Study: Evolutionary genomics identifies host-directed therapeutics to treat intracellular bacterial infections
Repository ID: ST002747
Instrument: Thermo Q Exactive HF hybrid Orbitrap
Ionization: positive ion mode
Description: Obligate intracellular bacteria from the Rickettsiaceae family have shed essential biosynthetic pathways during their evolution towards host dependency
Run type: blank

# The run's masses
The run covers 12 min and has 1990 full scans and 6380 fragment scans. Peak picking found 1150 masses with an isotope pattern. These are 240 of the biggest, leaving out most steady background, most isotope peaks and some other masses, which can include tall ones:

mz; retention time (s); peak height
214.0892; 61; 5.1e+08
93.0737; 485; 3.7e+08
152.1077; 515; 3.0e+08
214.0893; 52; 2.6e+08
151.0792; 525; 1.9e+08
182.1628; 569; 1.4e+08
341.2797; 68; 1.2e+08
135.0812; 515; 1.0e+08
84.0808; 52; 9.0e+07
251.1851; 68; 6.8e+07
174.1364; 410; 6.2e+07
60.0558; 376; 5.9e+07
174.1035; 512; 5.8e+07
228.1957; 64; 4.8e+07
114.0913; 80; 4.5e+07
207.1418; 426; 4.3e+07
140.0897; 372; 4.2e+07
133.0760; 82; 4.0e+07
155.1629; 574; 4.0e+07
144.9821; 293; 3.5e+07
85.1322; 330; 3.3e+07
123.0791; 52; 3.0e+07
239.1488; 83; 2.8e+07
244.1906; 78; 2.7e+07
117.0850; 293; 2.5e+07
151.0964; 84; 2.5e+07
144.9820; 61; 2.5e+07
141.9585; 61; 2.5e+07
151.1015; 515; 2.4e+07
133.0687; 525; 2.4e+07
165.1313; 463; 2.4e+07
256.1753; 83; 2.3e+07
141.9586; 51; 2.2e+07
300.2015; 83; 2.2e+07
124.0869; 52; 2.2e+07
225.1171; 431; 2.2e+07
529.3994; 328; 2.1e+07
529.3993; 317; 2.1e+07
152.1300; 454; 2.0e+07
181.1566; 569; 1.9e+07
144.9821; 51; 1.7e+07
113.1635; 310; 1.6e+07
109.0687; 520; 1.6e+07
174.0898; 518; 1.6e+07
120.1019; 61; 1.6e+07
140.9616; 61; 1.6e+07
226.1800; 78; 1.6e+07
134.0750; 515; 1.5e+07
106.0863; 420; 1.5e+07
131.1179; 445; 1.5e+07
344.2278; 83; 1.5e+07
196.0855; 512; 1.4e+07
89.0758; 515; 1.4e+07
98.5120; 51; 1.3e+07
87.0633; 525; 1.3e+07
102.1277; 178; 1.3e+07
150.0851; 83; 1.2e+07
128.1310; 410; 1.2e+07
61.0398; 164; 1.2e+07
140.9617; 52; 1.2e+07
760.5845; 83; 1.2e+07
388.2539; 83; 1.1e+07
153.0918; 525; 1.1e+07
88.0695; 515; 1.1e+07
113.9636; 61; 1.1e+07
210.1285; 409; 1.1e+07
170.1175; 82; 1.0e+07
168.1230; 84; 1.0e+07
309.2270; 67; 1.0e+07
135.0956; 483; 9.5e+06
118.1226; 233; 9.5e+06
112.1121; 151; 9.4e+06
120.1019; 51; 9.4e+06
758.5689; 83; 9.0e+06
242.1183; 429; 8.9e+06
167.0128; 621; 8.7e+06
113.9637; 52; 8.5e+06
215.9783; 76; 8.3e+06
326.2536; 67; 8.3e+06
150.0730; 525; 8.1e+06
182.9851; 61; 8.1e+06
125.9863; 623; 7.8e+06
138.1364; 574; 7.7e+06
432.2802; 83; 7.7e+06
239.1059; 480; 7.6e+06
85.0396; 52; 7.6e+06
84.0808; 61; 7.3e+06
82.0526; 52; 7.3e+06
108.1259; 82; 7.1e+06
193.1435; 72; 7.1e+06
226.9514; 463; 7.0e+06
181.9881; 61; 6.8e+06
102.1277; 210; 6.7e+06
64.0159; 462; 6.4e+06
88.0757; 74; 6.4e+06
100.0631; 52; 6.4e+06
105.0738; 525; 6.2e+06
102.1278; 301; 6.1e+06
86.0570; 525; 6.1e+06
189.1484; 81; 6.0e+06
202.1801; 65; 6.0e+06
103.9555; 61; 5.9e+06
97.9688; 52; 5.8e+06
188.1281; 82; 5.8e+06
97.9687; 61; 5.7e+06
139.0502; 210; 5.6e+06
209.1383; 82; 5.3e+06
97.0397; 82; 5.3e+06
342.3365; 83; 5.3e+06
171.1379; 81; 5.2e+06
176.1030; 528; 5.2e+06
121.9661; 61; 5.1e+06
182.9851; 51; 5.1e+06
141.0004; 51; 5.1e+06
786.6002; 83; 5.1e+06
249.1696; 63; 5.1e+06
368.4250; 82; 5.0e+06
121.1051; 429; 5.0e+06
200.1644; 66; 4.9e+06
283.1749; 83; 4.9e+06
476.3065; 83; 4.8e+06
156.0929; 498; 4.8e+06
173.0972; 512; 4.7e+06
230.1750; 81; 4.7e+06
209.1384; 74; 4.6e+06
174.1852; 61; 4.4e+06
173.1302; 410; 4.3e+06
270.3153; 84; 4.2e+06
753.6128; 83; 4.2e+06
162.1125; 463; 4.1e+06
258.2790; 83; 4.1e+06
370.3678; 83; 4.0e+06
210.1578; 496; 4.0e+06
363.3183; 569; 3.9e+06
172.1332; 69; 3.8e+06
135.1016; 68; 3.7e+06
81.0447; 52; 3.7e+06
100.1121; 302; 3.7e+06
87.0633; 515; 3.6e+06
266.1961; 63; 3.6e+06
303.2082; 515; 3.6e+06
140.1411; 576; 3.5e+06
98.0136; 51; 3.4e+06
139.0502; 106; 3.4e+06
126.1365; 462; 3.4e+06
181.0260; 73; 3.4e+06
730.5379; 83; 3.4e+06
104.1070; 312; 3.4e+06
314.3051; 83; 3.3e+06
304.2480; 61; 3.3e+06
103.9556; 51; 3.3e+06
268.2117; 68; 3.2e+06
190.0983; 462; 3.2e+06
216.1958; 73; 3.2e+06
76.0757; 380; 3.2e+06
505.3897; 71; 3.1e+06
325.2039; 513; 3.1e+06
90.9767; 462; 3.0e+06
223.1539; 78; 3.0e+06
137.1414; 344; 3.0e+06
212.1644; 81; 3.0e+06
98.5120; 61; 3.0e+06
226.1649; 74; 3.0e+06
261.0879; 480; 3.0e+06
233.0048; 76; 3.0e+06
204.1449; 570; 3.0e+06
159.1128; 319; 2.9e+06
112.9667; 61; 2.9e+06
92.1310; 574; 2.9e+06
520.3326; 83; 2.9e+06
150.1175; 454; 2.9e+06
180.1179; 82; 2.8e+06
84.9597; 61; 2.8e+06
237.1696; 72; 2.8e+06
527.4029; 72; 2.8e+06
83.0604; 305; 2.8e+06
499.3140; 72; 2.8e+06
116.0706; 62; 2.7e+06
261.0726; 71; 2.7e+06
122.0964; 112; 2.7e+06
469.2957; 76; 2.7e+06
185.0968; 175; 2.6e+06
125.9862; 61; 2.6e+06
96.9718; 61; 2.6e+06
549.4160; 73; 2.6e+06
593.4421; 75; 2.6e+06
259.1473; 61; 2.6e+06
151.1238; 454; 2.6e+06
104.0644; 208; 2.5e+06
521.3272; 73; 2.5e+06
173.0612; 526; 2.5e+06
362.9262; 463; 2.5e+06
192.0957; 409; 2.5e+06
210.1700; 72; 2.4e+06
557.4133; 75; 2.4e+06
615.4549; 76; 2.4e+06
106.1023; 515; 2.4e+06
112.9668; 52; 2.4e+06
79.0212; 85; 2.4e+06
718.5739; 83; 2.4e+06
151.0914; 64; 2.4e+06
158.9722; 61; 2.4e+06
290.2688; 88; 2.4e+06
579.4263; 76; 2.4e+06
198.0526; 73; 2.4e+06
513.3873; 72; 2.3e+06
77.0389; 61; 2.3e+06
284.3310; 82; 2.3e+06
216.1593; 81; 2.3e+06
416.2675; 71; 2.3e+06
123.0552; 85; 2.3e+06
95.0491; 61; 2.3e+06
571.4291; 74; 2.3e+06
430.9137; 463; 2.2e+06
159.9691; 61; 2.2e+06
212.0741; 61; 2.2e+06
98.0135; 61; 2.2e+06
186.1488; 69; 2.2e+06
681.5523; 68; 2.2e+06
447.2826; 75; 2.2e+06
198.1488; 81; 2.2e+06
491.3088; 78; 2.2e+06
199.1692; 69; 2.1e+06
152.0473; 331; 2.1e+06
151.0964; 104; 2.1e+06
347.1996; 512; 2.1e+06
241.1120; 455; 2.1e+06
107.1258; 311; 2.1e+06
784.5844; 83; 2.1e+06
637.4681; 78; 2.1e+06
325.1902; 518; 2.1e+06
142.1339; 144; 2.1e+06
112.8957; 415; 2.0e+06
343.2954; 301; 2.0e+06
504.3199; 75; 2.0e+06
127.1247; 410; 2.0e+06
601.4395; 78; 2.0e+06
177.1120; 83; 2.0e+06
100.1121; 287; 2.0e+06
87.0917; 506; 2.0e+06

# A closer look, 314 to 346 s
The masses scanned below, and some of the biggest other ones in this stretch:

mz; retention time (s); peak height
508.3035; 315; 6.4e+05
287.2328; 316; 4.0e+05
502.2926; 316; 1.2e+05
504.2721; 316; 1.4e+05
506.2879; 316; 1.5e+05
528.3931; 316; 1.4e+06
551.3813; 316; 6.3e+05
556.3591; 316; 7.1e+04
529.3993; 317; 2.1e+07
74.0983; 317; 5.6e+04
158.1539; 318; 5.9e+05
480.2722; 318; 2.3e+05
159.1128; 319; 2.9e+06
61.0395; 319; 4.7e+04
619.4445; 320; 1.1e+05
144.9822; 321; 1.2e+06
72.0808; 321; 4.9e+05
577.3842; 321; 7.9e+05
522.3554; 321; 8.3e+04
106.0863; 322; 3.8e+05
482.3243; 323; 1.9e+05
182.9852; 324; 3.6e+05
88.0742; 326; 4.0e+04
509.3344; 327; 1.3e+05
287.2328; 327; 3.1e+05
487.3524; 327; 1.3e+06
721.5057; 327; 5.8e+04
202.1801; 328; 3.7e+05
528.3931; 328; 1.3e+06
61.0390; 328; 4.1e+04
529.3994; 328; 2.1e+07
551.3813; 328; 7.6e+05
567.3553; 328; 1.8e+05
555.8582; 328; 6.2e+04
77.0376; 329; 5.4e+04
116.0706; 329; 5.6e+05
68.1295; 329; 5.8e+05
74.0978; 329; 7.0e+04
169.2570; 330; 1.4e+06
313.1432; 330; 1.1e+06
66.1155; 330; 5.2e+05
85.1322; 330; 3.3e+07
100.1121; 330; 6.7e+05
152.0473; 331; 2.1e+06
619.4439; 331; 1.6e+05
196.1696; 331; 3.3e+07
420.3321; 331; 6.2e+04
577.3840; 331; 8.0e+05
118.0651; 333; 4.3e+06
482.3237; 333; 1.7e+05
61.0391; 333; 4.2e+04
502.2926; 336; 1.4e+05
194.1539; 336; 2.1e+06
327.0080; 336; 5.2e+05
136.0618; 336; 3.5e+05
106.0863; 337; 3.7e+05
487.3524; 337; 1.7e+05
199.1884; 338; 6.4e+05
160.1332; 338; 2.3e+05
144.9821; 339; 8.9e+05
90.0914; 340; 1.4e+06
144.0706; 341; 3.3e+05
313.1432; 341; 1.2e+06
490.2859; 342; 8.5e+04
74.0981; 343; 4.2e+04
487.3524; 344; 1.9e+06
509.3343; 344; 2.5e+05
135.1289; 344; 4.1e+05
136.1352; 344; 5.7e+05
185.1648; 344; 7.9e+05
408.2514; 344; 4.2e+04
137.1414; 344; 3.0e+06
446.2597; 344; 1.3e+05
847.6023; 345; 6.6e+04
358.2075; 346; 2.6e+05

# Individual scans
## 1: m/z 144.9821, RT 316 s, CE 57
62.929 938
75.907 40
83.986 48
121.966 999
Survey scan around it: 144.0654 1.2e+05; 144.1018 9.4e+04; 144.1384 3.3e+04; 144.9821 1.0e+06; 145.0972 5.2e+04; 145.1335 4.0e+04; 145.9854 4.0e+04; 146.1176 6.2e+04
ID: Reads as inorganic or metal-containing ion. (p = 0.65)

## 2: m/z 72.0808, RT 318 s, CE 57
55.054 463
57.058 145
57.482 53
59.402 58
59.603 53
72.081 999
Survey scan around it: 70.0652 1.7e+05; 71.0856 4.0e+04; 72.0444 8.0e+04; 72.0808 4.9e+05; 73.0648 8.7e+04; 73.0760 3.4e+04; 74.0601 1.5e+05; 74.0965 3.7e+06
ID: Ion formula C4H10N+; adduct and structure open. (p = 1.00).
Peaks: 55.054 = C4H7+ loss of NH3 | 72.081 = precursor

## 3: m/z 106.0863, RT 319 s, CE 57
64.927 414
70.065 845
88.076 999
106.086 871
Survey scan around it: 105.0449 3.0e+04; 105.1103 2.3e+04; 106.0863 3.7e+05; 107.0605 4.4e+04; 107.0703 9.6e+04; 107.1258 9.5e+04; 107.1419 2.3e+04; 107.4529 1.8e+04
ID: Likely Diethanolamine, OCCNCCO (C4H11NO2, [M+H]+). (p = 0.87).
Peaks: 70.065 = C4H8N+ loss of 2 H2O | 88.076 = C4H10NO+ loss of H2O | 106.086 = precursor
Structure candidates for C4H11NO2 [M+H]+, most likely first: Diethanolamine, OCCNCCO, p=0.87 | something else, p=0.13

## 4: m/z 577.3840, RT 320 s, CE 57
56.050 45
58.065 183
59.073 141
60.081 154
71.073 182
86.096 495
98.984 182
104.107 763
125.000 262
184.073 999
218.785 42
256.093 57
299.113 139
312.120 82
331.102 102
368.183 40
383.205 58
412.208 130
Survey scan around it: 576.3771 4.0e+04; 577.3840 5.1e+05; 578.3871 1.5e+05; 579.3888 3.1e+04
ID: Fragments with one fitting formula: 104.107 C5H14NO+, 86.096 C5H12N+, 60.081 C3H10N+, 58.065 C3H8N+.

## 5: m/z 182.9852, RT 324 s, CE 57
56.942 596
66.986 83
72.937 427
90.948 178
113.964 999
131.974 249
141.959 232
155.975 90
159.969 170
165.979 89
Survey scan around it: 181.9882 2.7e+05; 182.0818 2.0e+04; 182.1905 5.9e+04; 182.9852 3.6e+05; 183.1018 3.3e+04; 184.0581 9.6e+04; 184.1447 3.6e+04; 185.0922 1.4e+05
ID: Reads as inorganic or metal-containing ion. (p = 0.80)

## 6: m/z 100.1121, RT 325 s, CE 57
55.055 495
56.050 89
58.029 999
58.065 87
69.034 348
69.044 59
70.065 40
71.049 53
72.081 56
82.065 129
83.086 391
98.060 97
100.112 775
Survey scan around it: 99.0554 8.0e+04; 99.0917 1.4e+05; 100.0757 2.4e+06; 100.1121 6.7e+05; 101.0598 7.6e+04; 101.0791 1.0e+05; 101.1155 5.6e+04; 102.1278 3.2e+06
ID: Ion formula C6H14N+; adduct and structure open. The spectrum may be mixed.

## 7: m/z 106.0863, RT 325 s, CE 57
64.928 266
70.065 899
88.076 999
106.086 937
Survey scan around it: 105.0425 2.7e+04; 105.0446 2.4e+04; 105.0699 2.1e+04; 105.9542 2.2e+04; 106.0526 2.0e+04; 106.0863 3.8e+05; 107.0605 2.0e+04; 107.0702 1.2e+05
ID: Likely Diethanolamine, OCCNCCO (C4H11NO2, [M+H]+). (p = 0.87). Class: Organonitrogen compounds.
Peaks: 70.065 = C4H8N+ loss of 2 H2O | 88.076 = C4H10NO+ loss of H2O | 106.086 = precursor
Structure candidates for C4H11NO2 [M+H]+, most likely first: Diethanolamine, OCCNCCO, p=0.87 | something else, p=0.13

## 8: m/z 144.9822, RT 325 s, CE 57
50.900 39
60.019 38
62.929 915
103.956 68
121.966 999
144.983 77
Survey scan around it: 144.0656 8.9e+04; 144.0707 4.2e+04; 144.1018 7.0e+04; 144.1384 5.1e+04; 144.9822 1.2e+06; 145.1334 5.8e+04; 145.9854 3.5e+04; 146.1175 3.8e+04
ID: Reads as inorganic or metal-containing ion. (p = 0.80)

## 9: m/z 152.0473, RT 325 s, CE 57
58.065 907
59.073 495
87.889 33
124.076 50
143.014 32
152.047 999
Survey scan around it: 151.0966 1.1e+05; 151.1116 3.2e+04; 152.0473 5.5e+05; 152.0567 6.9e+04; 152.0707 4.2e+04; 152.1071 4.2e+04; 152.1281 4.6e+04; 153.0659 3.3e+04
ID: Tentatively Caprolactam, OC1=NCCCCC1 (C6H11NO, [M+K]+). This ion alone may not settle the call. (p = 0.57).
Peaks: 58.065 = C3H8N+ loss of C3H3KO | 152.047 = precursor

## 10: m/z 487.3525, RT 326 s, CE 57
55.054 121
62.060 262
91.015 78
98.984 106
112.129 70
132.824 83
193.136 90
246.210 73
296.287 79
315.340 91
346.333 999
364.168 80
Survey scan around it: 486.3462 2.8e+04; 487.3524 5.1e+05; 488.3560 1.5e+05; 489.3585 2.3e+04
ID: Neutral losses: C2H8NO4P to 346.333. Fragments with one fitting formula: 62.060 C2H8NO+, 55.054 C4H7+.

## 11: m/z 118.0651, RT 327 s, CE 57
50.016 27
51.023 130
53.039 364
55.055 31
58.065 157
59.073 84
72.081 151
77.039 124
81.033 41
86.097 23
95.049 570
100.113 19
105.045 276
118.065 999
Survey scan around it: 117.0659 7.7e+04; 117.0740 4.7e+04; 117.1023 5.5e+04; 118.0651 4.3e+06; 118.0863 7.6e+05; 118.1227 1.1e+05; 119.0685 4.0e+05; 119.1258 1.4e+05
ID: Ion formula C8H8N+; adduct and structure open.

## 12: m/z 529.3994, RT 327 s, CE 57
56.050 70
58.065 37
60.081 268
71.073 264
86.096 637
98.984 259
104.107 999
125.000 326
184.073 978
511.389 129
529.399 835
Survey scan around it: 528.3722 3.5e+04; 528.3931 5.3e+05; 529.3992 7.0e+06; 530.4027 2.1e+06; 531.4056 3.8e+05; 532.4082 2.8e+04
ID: Neutral losses: H2O to 511.389. Fragments with one fitting formula: 104.107 C5H14NO+, 86.096 C5H12N+, 60.081 C3H10N+, 56.050 C3H6N+.

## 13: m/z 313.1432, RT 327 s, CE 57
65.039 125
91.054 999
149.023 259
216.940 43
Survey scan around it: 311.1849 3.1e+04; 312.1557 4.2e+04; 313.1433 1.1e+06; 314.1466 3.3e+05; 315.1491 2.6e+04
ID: [M+H]+ of C19H20O4; probably Benzyl butyl phthalate, CCCCOC(=O)c1ccccc1C(=O)OCc1ccccc1 or a near isomer. (p = 0.84). Class: Benzene and substituted derivatives.
Peaks: 65.039 = C5H5+ | 91.054 = C7H7+ | 149.023 = C8H5O3+ loss of C11H16O

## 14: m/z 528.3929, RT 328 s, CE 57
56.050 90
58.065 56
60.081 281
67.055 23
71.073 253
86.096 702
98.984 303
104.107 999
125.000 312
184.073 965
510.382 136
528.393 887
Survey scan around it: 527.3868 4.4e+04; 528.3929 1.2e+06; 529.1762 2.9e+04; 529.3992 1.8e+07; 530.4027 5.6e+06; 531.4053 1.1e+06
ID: Neutral losses: H2O to 510.382. Fragments with one fitting formula: 104.107 C5H14NO+, 86.096 C5H12N+, 60.081 C3H10N+, 58.065 C3H8N+, 56.050 C3H6N+.

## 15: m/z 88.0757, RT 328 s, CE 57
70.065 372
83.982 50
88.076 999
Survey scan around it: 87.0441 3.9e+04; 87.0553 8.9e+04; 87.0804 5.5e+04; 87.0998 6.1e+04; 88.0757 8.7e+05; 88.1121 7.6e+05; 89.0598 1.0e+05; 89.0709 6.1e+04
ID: Likely formula C4H9NO ([M+H]+, ion C4H10NO+). (p = 0.72).
Peaks: 70.065 = C4H8N+ loss of H2O | 88.076 = precursor

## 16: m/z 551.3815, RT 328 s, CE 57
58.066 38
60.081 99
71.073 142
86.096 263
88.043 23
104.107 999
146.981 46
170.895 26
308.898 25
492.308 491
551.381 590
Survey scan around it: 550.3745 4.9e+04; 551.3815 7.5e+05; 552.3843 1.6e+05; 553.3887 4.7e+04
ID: Neutral losses: C3H9N to 492.308. Fragments with one fitting formula: 104.107 C5H14NO+, 86.096 C5H12N+, 60.081 C3H10N+. Candidate ion formulas, none certain: C32H52N2NaO4+, score 0.16.

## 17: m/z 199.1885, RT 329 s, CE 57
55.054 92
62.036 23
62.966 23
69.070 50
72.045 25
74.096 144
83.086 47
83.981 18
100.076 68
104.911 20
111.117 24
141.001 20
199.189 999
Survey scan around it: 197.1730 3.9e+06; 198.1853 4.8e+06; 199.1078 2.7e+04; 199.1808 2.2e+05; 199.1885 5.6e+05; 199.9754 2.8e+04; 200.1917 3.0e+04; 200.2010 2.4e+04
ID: Likely Azacyclotridecan-2-one, O=C1CCCCCCCCCCCN1 (C12H23NO, [M+H]+). The selected precursor is its M+1 isotope peak. (p = 0.71)

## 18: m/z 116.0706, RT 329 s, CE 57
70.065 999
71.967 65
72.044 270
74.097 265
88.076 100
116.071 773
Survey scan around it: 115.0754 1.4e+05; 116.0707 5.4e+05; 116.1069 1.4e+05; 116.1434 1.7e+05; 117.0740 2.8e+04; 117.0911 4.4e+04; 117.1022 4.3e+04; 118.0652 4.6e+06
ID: Likely formula C5H9NO2 ([M+H]+, ion C5H10NO2+). (p = 0.84). Class: Carboxylic acids and derivatives.
Peaks: 70.065 = C4H8N+ loss of CH2O2 | 72.044 = C3H6NO+ loss of C2H4O | 88.076 = C4H10NO+ loss of CO | 116.071 = precursor
Structure candidates for C5H9NO2 [M+H]+, most likely first: Proline, O=C(O)C1CCCN1, p=0.41 | something else, p=0.59

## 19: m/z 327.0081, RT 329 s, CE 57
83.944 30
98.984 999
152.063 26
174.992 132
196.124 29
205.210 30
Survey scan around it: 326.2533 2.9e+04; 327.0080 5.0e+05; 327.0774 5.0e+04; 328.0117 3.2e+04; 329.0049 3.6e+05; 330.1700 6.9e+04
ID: Tentatively Tris(1-chloro-2-propyl)phosphate, CC(CCl)OP(=O)(OC(C)CCl)OC(C)CCl or a related isomer (C9H18Cl3O4P, [M+H]+). (p = 0.63). Class: Organic phosphoric acids and derivatives.
Structure candidates for C9H18Cl3O4P [M+H]+, most likely first: Tris(1-chloro-2-propyl)phosphate, CC(CCl)OP(=O)(OC(C)CCl)OC(C)CCl, p=0.28 | Tris(2-chloropropyl) phosphate, CC(Cl)COP(=O)(OCC(C)Cl)OCC(C)Cl, p=0.10 | something else, p=0.62

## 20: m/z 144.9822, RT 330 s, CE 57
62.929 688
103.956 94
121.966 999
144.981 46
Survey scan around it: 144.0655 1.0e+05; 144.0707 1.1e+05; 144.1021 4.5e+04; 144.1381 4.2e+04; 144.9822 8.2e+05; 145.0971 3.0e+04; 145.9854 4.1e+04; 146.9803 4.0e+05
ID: Reads as inorganic or metal-containing ion. (p = 0.80)

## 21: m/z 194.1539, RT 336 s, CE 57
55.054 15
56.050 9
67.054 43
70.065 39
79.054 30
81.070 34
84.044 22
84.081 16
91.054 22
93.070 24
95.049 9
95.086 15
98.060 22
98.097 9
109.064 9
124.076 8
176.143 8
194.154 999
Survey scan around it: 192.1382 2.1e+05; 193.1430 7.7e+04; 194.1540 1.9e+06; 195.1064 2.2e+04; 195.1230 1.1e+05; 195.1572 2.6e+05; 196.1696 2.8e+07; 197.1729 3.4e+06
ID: Likely formula C12H19NO ([M+H]+, ion C12H20NO+). (p = 0.84).
Peaks: 55.054 = C4H7+ loss of C8H13NO | 56.050 = C3H6N+ loss of C9H14O | 67.054 = C5H7+ loss of C7H13NO | 70.065 = C4H8N+ loss of C8H12O | 79.054 = C6H7+ loss of C6H13NO | 81.070 = C6H9+ loss of C6H11NO | 84.044 = C4H6NO+ loss of C8H14 | 84.081 = C5H10N+ loss of C7H10O | 91.054 = C7H7+ loss of C5H13NO | 93.070 = C7H9+ loss of C5H11NO | 95.049 = C6H7O+ loss of C6H13N | 95.086 = C7H11+ loss of C5H9NO | 98.060 = C5H8NO+ loss of C7H12 | 98.097 = C6H12N+ loss of C6H8O | 109.064 = C7H9O+ loss of C5H11N | 124.076 = C7H10NO+ loss of C5H10 | 176.143 = C12H18N+ loss of H2O | 194.154 = precursor
Structure candidates for C12H19NO [M+H]+, most likely first: 1-azatricyclo[7.3.1.05,13]tridecan-2-one, O=C1CCC2CCCC3CCCN1C32, p=0.15 | 4-methyl-9-azatricyclo[7.3.0.03,5]dodecan-8-one, CC1C2CCC(=O)N3CCCC3CC12, p=0.06 | C=CCC1CCCC(=O)N2CCCC12, p=0.05 | something else, p=0.74

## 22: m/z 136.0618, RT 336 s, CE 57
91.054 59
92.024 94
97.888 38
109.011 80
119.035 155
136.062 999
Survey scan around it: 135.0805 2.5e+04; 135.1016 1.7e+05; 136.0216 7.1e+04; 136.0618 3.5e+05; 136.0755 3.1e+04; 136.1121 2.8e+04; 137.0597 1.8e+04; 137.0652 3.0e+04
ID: Ion formula C5H6N5+; adduct and structure open. (p = 1.00).
Peaks: 92.024 = C4H2N3+ loss of CH4N2 | 119.035 = C5H3N4+ loss of NH3 | 136.062 = precursor

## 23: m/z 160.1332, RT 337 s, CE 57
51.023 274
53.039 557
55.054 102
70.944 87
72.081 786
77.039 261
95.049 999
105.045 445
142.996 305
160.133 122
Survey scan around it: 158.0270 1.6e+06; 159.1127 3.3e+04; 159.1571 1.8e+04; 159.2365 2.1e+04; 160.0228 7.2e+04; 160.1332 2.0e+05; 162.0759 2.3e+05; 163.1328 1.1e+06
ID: Ion formula C8H18NO2+; adduct and structure open. (p = 0.98).
Peaks: 51.023 = C4H3+ | 53.039 = C4H5+ | 55.054 = C4H7+ loss of C4H11NO2 | 72.081 = C4H10N+ loss of C4H8O2 | 77.039 = C6H5+ | 160.133 = precursor

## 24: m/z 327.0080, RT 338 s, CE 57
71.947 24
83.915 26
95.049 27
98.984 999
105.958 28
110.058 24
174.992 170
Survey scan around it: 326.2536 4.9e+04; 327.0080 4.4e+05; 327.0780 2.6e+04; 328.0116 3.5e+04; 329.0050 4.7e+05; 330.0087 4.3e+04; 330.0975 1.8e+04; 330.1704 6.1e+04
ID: Ion formula C9H19Cl3O4P+; adduct and structure open. (p = 0.96). Class: Organic phosphoric acids and derivatives.
Structure candidates for C9H18Cl3O4P [M+H]+, most likely first: Tris(1-chloro-2-propyl)phosphate, CC(CCl)OP(=O)(OC(C)CCl)OC(C)CCl, p=0.28 | Tris(2-chloropropyl) phosphate, CC(Cl)COP(=O)(OCC(C)Cl)OCC(C)Cl, p=0.12 | something else, p=0.60

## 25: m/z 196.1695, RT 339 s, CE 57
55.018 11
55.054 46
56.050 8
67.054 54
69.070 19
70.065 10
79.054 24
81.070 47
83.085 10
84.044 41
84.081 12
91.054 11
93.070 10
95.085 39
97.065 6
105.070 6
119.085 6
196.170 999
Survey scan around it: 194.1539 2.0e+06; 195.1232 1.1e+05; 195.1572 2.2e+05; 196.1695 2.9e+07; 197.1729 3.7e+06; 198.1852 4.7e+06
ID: Likely formula C12H21NO ([M+H]+, ion C12H22NO+). (p = 0.74).
Peaks: 55.018 = C3H3O+ loss of C9H19N | 55.054 = C4H7+ loss of C8H15NO | 56.050 = C3H6N+ loss of C9H16O | 67.054 = C5H7+ loss of C7H15NO | 69.070 = C5H9+ loss of C7H13NO | 70.065 = C4H8N+ loss of C8H14O | 79.054 = C6H7+ loss of C6H15NO | 81.070 = C6H9+ loss of C6H13NO | 83.085 = C6H11+ loss of C6H11NO | 84.044 = C4H6NO+ loss of C8H16 | 84.081 = C5H10N+ loss of C7H12O | 91.054 = C7H7+ | 93.070 = C7H9+ loss of C5H13NO | 95.085 = C7H11+ loss of C5H11NO | 97.065 = C6H9O+ loss of C6H13N | 105.070 = C8H9+ | 119.085 = C9H11+ | 196.170 = precursor
Structure candidates for C12H21NO [M+H]+, most likely first: 5-[(E)-oct-1-enyl]pyrrolidin-2-one, CCCCCCC=CC1CCC(=O)N1, p=0.16 | something else, p=0.84

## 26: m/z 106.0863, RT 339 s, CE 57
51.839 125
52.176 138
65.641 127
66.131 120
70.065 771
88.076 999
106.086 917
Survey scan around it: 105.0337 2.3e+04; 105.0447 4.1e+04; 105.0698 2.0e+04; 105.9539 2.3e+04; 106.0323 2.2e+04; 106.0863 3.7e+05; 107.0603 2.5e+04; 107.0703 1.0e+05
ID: [M+H]+ of C4H11NO2; probably Diethanolamine, OCCNCCO or a near isomer. (p = 0.84). Class: Organonitrogen compounds.
Peaks: 70.065 = C4H8N+ loss of 2 H2O | 88.076 = C4H10NO+ loss of H2O | 106.086 = precursor
Structure candidates for C4H11NO2 [M+H]+, most likely first: Diethanolamine, OCCNCCO, p=0.48 | something else, p=0.52

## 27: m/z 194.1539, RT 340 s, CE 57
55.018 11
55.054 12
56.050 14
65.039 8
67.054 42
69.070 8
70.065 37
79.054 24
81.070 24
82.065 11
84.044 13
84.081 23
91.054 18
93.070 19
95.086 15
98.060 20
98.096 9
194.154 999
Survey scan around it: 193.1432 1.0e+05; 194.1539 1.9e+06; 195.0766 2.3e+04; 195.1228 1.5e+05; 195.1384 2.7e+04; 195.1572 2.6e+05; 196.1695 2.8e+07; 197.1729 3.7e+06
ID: Likely formula C12H19NO ([M+H]+, ion C12H20NO+). (p = 0.85).
Peaks: 55.018 = C3H3O+ loss of C9H17N | 55.054 = C4H7+ loss of C8H13NO | 56.050 = C3H6N+ loss of C9H14O | 65.039 = C5H5+ loss of C7H15NO | 67.054 = C5H7+ loss of C7H13NO | 69.070 = C5H9+ loss of C7H11NO | 70.065 = C4H8N+ loss of C8H12O | 79.054 = C6H7+ loss of C6H13NO | 81.070 = C6H9+ loss of C6H11NO | 82.065 = C5H8N+ loss of C7H12O | 84.044 = C4H6NO+ loss of C8H14 | 84.081 = C5H10N+ loss of C7H10O | 91.054 = C7H7+ loss of C5H13NO | 93.070 = C7H9+ loss of C5H11NO | 95.086 = C7H11+ loss of C5H9NO | 98.060 = C5H8NO+ loss of C7H12 | 98.096 = C6H12N+ loss of C6H8O | 194.154 = precursor
Structure candidates for C12H19NO [M+H]+, most likely first: 1-azatricyclo[7.3.1.05,13]tridecan-2-one, O=C1CCC2CCCC3CCCN1C32, p=0.15 | 4-methyl-9-azatricyclo[7.3.0.03,5]dodecan-8-one, CC1C2CCC(=O)N3CCCC3CC12, p=0.06 | C=CCC1CCCC(=O)N2CCCC12, p=0.05 | something else, p=0.74

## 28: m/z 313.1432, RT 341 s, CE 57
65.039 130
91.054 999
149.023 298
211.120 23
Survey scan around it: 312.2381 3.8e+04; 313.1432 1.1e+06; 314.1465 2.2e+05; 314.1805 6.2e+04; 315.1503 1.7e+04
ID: Ion formula C19H21O4+; adduct and structure open. (p = 1.00). Class: Benzene and substituted derivatives.
Peaks: 65.039 = C5H5+ | 91.054 = C7H7+ | 149.023 = C8H5O3+ loss of C11H16O

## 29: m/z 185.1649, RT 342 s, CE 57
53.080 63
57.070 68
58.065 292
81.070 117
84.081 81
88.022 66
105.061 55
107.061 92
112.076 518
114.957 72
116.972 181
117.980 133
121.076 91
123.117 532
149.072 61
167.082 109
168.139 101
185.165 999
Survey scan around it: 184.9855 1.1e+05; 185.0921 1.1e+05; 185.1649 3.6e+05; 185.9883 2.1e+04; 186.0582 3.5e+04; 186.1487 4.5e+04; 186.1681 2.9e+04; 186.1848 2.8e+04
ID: Ion formula C10H21N2O+; adduct and structure open. (p = 0.95).
Peaks: 57.070 = C4H9+ loss of C6H12N2O | 58.065 = C3H8N+ loss of C7H13NO | 81.070 = C6H9+ loss of C4H12N2O | 84.081 = C5H10N+ loss of C5H11NO | 112.076 = C6H10NO+ loss of C4H11N | 123.117 = C9H15+ loss of CH6N2O | 168.139 = C10H18NO+ loss of NH3 | 185.165 = precursor

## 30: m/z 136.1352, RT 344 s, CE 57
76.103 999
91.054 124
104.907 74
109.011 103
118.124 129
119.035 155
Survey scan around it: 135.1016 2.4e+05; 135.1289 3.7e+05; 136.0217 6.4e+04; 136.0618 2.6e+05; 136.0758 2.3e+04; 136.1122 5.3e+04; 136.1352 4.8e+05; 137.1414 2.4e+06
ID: Neutral losses: H2O to 118.124.

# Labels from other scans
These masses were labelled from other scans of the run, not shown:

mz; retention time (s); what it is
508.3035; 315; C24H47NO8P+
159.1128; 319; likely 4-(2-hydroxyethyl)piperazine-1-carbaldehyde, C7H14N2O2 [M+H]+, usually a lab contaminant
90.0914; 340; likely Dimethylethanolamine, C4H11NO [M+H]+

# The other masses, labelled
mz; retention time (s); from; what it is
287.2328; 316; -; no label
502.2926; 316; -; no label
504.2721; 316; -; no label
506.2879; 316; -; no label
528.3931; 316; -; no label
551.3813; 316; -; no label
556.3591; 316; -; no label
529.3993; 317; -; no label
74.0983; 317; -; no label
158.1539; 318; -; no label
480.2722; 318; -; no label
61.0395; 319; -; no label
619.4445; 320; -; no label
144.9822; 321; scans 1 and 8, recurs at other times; probably an inorganic or metal-containing ion (perhaps background, or a peak's tail)
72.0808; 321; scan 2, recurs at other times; C4H10N+ (perhaps background, or a peak's tail)
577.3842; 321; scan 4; no label
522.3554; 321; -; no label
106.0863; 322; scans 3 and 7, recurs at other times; likely Diethanolamine, C4H11NO2 [M+H]+, usually a lab contaminant (perhaps background, or a peak's tail)
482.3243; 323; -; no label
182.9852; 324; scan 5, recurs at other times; probably an inorganic or metal-containing ion (perhaps background, or a peak's tail)
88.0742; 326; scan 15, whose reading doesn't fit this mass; no label
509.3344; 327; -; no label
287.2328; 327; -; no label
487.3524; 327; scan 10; no label
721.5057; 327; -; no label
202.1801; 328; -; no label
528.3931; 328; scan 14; no label
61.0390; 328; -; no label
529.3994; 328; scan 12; no label
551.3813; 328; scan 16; no label
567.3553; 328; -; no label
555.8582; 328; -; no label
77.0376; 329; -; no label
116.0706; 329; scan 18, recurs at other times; probably C5H9NO2 [M+H]+ (perhaps background, or a peak's tail)
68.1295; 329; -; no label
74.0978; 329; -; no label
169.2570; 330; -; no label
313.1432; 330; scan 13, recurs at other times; likely Benzyl butyl phthalate or an isomer, C19H20O4 [M+H]+, usually a lab contaminant (perhaps background, or a peak's tail)
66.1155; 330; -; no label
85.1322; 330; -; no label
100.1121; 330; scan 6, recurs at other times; probably C6H14N+ (the spectrum may be mixed) (perhaps background, or a peak's tail)
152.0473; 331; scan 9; tentatively Caprolactam, C6H11NO [M+K]+, usually a lab contaminant
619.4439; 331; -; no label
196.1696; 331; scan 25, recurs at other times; probably C12H21NO [M+H]+ (perhaps background, or a peak's tail)
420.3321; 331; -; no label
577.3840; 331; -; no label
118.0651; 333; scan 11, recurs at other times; probably C8H8N+ (perhaps background, or a peak's tail)
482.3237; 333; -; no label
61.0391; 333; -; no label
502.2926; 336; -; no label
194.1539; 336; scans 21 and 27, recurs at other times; probably C12H19NO [M+H]+ (perhaps background, or a peak's tail)
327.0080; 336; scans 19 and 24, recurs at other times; tentatively Tris(1-chloro-2-propyl)phosphate or an isomer, C9H18Cl3O4P [M+H]+, usually a lab contaminant (perhaps background, or a peak's tail)
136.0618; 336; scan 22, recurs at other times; C5H6N5+ (perhaps background, or a peak's tail)
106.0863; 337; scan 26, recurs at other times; likely Diethanolamine or an isomer, C4H11NO2 [M+H]+, usually a lab contaminant (perhaps background, or a peak's tail)
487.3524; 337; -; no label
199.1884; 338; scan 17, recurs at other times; perhaps an isotope peak of C12H24NO+ (perhaps background, or a peak's tail)
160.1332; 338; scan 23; C8H18NO2+
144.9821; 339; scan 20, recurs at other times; probably an inorganic or metal-containing ion (perhaps background, or a peak's tail)
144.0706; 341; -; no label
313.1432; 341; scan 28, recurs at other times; C19H21O4+ (perhaps background, or a peak's tail)
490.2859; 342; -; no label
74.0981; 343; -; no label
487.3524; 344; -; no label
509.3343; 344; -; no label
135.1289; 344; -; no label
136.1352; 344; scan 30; no label
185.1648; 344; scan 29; C10H21N2O+
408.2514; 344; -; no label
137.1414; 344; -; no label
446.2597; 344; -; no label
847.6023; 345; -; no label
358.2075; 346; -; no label